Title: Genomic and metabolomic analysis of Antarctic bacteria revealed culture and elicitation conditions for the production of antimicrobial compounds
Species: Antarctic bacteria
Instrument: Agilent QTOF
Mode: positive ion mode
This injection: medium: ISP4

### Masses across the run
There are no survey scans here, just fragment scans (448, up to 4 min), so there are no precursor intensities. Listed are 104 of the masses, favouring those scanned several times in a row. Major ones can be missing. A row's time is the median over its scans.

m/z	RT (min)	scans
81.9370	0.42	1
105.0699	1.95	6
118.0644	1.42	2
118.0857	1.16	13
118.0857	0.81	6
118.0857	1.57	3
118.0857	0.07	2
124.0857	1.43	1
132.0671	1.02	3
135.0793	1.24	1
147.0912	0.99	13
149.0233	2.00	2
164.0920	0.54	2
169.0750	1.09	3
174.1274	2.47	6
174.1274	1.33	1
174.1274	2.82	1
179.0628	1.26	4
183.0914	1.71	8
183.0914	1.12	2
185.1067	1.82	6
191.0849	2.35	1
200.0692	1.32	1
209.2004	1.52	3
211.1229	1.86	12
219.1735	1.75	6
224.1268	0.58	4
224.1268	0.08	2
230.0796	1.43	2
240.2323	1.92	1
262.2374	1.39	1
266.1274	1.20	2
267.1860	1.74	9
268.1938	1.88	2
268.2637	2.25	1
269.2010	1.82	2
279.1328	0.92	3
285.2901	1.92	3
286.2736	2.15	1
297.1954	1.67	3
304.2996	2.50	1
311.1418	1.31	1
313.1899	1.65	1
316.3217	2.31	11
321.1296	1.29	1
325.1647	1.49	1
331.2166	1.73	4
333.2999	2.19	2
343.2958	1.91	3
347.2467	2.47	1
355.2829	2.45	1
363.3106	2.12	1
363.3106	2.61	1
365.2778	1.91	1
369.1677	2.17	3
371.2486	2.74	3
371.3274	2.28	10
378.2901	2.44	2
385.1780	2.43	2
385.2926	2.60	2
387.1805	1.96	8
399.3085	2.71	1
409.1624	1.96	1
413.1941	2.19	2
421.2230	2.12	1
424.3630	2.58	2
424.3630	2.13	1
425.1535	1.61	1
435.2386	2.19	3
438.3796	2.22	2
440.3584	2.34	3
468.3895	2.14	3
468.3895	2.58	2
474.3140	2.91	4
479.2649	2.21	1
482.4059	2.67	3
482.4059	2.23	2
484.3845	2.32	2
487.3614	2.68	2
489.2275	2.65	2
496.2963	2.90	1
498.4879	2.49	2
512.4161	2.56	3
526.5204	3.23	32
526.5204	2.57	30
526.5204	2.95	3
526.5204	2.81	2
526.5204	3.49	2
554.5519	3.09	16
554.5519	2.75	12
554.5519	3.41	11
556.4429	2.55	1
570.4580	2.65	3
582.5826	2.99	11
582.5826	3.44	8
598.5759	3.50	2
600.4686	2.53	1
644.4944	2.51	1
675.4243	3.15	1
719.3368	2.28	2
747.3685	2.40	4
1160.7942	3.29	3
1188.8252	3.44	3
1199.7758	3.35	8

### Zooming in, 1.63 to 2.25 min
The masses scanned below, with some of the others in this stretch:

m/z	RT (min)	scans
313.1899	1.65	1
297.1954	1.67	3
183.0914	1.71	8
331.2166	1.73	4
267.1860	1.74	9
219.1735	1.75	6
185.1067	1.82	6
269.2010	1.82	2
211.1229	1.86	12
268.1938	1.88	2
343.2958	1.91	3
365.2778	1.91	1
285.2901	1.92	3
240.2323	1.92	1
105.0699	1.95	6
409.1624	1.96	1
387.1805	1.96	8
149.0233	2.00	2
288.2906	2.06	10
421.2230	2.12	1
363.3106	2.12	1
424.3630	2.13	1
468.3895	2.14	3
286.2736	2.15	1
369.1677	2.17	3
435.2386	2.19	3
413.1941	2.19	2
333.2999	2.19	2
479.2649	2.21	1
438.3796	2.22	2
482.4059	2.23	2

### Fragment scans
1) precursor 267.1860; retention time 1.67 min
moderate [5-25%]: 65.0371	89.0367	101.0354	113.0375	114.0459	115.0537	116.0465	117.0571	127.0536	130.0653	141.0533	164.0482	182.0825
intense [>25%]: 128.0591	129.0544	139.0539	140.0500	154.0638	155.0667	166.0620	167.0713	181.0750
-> Probably not a sample metabolite as such: calcium adduct ion, CaC14H29NO+. Confidence 0.55.

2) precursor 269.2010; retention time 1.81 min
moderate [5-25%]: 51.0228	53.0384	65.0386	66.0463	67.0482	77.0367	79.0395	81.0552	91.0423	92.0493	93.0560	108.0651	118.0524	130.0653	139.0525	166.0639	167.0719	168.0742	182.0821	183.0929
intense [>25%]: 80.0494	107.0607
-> [M+H]+ of C18H24N2, probably 6PPD, CC(C)CC(C)Nc1ccc(Nc2ccccc2)cc1. Confidence 0.89. Likely class: Organonitrogen compounds.
Peaks: 183.0929 C12H11N2+ | 139.0525 C11H7+ | 130.0653 C9H8N+ | 107.0607 C6H7N2+ | 92.0493 C6H6N+ | 80.0494 C5H6N+ | 77.0367 C6H5+ phenyl | 65.0386 C5H5+ | 53.0384 C4H5+ | 51.0228 C4H3+
Possible structures for C18H24N2 [M+H]+ (probability): 6PPD, CC(C)CC(C)Nc1ccc(Nc2ccccc2)cc1 89% | 4-N-hexan-2-yl-1-N-phenylbenzene-1,4-diamine, CCCCC(C)Nc1ccc(Nc2ccccc2)cc1 4% | something else 7%

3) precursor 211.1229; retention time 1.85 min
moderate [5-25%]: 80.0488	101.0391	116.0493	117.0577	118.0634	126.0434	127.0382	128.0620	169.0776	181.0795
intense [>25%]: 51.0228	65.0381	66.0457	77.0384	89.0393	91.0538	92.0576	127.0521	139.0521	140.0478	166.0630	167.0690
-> C14H15N2+; most likely C14H14N2 as [M+H]+. No structure assigned. Confidence 0.86.
Peaks: 166.0630 C12H8N+ | 140.0478 C10H6N+ | 139.0521 C11H7+ | 118.0634 C8H8N+ | 116.0493 C8H6N+ | 101.0391 C8H5+ | 91.0538 C7H7+ | 89.0393 C7H5+ | 80.0488 C5H6N+ | 77.0384 C6H5+ | 65.0381 C5H5+ | 51.0228 C4H3+
Possible structures for C14H14N2 [M+H]+ (probability): N,N-diphenylaziridin-1-amine, c1ccc(N(c2ccccc2)N2CC2)cc1 7% | 2-ethenyl-1,1-diphenylhydrazine, C=CNN(c1ccccc1)c1ccccc1 5% | something else 88%

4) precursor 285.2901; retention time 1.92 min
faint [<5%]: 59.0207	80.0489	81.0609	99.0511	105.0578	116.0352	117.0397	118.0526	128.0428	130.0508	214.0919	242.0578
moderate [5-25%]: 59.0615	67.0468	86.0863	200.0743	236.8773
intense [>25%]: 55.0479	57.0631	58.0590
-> The ion is C17H37N2O+. A better scan would help confirm this. Much of the strong signal is not assigned to this ion.

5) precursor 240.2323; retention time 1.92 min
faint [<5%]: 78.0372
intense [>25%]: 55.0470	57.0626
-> Ion formula probably C15H30NO+. A better scan would help confirm this. Much of the strong signal is not assigned to this ion.

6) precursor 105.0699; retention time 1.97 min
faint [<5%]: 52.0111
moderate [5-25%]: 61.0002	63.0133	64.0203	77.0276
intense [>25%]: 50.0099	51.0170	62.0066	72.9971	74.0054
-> The ion is C8H9+. Much of the strong signal is not assigned to this ion.

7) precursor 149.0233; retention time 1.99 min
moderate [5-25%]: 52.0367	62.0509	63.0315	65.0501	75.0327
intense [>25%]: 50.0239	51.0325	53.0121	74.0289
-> Ion formula probably C8H5O3+. Much of the strong signal is not assigned to this ion.

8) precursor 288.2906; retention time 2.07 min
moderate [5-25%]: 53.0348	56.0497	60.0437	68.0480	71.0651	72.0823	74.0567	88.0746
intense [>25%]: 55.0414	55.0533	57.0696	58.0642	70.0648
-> Ion formula probably C17H38NO2+. Confidence 0.78.
Peaks: 88.0746 C4H10NO+ | 70.0648 C4H8N+ | 68.0480 C4H6N+ | 60.0437 C2H6NO+ | 58.0642 C3H8N+ | 57.0696 C4H9+ | 56.0497 C3H6N+ | 55.0533 C4H7+
Possible structures for C17H34O2 [M+NH4]+ (probability): Isopropyl myristate, CCCCCCCCCCCCCC(=O)OC(C)C 14% | 7-Methyloctyl octanoate, CCCCCCCC(=O)OCCCCCCC(C)C 6% | Nonyl octanoate, CCCCCCCCCOC(=O)CCCCCCC 5% | octyl 7-methyloctanoate, CCCCCCCCOC(=O)CCCCCC(C)C 5% | something else 70%

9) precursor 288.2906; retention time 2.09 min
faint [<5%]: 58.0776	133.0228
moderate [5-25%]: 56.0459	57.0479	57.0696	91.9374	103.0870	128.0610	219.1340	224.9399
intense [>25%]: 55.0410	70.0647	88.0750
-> Ion formula probably C17H38NO2+. Confidence 0.76. Likely class: Fatty Acyls.
Peaks: 88.0750 C4H10NO+ | 70.0647 C4H8N+ | 57.0696 C4H9+
Possible structures for C17H34O2 [M+NH4]+ (probability): Methyl hexadecanoate, CCCCCCCCCCCCCCCC(=O)OC 19% | Isopropyl myristate, CCCCCCCCCCCCCC(=O)OC(C)C 8% | hexyl undecanoate, CCCCCCCCCCC(=O)OCCCCCC 4% | Isoamyl laurate, CCCCCCCCCCCC(=O)OCCC(C)C 3% | something else 66%

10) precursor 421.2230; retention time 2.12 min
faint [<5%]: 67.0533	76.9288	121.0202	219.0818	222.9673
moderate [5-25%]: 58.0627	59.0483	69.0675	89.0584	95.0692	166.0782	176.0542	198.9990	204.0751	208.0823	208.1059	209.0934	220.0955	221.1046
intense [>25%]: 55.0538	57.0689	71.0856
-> Low-mass fragments fit 89.0584 C4H9O2+, 71.0856 C5H11+, 59.0483 C3H7O+, 57.0689 C4H9+, 55.0538 C4H7+. Commonly read as 89.0584 (polyethylene glycol unit), though other structures fit. No confident formula. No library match.

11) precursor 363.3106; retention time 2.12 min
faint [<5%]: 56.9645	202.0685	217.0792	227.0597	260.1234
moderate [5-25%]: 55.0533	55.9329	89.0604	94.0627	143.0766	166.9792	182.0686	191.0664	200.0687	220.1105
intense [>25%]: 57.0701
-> [M+H]+ of C20H42O5; a weak lead is 3,6,9,12-Tetraoxatetracosan-1-ol, CCCCCCCCCCCCOCCOCCOCCOCCO or something close to it. Confidence 0.52.
Peaks: 57.0701 C4H9+ | 55.0533 C4H7+

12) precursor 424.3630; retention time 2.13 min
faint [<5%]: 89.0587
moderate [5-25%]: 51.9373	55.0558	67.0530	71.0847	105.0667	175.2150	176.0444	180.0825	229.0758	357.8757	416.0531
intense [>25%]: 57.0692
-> [M+NH4]+ of C22H46O6; probably Laureth-5, CCCCCCCCCCCCOCCOCCOCCOCCOCCO or a near isomer. Confidence 0.77.
Peaks: 71.0847 C5H11+ | 67.0530 C5H7+ | 57.0692 C4H9+

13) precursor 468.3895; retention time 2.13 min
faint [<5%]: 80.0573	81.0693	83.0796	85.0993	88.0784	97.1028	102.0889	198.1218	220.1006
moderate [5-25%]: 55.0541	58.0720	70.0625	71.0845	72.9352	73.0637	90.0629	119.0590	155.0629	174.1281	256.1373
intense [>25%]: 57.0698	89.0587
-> [M+NH4]+ of C24H50O7; a weak lead is Hexaethylene glycol monododecyl ether, CCCCCCCCCCCCOCCOCCOCCOCCOCCOCCO or something close to it. Confidence 0.52. Likely class: Organooxygen compounds.
Peaks: 256.1373 C9H22NO7+ | 174.1281 C12H16N+ | 73.0637 C4H9O+ | 71.0845 C5H11+ | 57.0698 C4H9+ | 55.0541 C4H7+

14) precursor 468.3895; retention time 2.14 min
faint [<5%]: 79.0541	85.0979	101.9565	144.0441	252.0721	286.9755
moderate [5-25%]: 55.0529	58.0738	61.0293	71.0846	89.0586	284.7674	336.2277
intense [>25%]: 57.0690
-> [M+NH4]+ of C24H50O7; a weak lead is Hexaethylene glycol monododecyl ether, CCCCCCCCCCCCOCCOCCOCCOCCOCCOCCO or something close to it. Confidence 0.54. Likely class: Organooxygen compounds.
Peaks: 71.0846 C5H11+ | 61.0293 C2H5O2+ | 57.0690 C4H9+ | 55.0529 C4H7+

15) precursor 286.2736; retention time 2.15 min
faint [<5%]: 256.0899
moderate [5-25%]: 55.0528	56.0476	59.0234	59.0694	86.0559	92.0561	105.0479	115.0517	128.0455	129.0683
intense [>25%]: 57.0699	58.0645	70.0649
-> C17H36NO2+; most likely C17H35NO2 as [M+H]+. No structure assigned. A better scan would help confirm this. Confidence 0.83.
Peaks: 70.0649 C4H8N+ | 58.0645 C3H8N+ | 57.0699 C4H9+ | 55.0528 C4H7+

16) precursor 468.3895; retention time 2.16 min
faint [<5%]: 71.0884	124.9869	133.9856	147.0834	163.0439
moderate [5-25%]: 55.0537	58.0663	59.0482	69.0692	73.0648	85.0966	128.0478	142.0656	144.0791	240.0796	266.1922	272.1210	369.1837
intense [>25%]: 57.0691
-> [M+NH4]+ of C24H50O7; a weak lead is Hexaethylene glycol monododecyl ether, CCCCCCCCCCCCOCCOCCOCCOCCOCCOCCO or something close to it. Confidence 0.56.
Peaks: 73.0648 C4H9O+ | 69.0692 C5H9+ | 59.0482 C3H7O+ | 57.0691 C4H9+ | 55.0537 C4H7+

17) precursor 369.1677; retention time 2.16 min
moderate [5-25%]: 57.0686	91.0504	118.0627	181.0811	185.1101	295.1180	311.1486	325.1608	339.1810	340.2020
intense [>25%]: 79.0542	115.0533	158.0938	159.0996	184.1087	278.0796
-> Ion formula probably C22H25O5+. A better scan would help confirm this. Confidence 0.72.
Peaks: 115.0533 C9H7+ | 79.0542 C6H7+ | 57.0686 C4H9+

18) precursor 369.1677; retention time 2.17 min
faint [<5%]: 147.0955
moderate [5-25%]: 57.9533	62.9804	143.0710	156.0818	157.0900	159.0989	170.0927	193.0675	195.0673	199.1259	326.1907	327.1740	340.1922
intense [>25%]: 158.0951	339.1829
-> Ion formula probably C22H25O5+. A better scan would help confirm this. Much of the strong signal is not assigned to this ion.

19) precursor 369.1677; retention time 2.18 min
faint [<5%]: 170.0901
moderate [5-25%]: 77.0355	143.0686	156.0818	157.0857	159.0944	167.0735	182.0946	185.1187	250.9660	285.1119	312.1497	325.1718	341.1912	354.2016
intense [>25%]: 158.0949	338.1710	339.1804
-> Ion formula probably C22H25O5+. A better scan would help confirm this. Much of the strong signal is not assigned to this ion.

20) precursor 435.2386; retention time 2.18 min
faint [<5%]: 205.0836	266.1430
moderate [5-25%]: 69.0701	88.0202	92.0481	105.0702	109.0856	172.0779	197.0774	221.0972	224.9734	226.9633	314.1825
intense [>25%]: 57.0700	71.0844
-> Low-mass fragments fit 105.0702 C8H9+, 71.0844 C5H11+, 69.0701 C5H9+, 57.0700 C4H9+. No confident formula. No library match.

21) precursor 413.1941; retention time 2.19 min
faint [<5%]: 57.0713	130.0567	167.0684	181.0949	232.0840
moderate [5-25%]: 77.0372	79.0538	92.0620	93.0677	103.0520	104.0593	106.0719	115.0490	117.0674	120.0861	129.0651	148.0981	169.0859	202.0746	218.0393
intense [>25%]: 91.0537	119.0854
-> Ion formula probably C24H29O6+. Confidence 0.51.
Peaks: 169.0859 C9H13O3+ | 119.0854 C9H11+ | 91.0537 C7H7+ | 79.0538 C6H7+ | 77.0372 C6H5+ | 57.0713 C4H9+

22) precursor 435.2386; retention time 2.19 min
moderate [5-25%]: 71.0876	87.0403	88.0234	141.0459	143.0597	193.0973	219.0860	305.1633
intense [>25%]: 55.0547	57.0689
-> Low-mass fragments fit 57.0689 C4H9+, 55.0547 C4H7+. No confident formula. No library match.

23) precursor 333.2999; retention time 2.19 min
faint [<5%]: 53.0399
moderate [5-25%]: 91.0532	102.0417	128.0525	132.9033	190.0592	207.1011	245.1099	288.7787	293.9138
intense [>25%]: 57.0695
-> Low-mass fragments fit 57.0695 C4H9+. Formula candidates: C19H41O4+ 0.14. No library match.

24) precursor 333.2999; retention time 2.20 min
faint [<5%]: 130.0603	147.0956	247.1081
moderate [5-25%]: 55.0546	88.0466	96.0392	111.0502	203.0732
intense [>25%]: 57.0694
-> Low-mass fragments fit 57.0694 C4H9+, 55.0546 C4H7+. Formula candidates: C19H41O4+ 0.22. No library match.

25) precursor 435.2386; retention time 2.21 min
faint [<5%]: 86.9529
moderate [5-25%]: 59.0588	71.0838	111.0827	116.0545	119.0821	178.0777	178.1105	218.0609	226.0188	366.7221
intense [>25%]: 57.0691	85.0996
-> Low-mass fragments fit 85.0996 C6H13+, 71.0838 C5H11+, 59.0588 C2H7N2+, 57.0691 C4H9+. Formula candidates: C25H31N4O3+ 0.09. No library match.

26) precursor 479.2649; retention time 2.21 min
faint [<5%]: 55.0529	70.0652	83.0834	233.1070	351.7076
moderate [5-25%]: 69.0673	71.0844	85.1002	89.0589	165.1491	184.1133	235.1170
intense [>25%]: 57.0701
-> Low-mass fragments fit 89.0589 C4H9O2+, 85.1002 C6H13+, 71.0844 C5H11+, 57.0701 C4H9+. Commonly read as 89.0589 (polyethylene glycol unit), though other structures fit. No confident formula. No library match.

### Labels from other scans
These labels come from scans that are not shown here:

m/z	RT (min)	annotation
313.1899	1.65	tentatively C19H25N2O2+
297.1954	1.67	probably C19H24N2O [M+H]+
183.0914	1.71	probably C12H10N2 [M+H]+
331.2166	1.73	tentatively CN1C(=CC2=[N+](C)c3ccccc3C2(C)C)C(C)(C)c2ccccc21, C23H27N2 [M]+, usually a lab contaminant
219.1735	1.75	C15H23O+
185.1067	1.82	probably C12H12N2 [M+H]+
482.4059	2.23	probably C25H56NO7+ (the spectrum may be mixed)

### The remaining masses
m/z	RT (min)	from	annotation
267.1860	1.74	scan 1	probably a calcium adduct ion
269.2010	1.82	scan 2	likely 6PPD, C18H24N2 [M+H]+, usually a lab contaminant
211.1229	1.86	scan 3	probably C14H14N2 [M+H]+
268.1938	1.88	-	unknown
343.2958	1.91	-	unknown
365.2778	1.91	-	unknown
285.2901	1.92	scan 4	probably C17H37N2O+ (the spectrum may be mixed)
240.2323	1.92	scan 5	tentatively C15H30NO+ (the spectrum may be mixed)
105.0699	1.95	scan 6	probably C8H9+ (the spectrum may be mixed)
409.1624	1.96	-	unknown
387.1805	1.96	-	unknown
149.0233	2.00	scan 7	tentatively C8H5O3+ (the spectrum may be mixed)
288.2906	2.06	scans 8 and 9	tentatively C17H38NO2+
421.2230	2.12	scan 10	unknown
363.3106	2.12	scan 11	tentatively 3,6,9,12-Tetraoxatetracosan-1-ol or an isomer, C20H42O5 [M+H]+, usually a lab contaminant
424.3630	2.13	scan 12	likely Laureth-5 or an isomer, C22H46O6 [M+NH4]+, usually a lab contaminant
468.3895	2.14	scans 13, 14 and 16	tentatively Hexaethylene glycol monododecyl ether or an isomer, C24H50O7 [M+NH4]+, usually a lab contaminant
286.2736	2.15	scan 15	probably C17H35NO2 [M+H]+
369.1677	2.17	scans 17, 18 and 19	tentatively C22H25O5+
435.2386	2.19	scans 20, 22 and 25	unknown
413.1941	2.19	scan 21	tentatively C24H29O6+
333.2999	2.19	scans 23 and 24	unknown
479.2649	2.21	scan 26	unknown
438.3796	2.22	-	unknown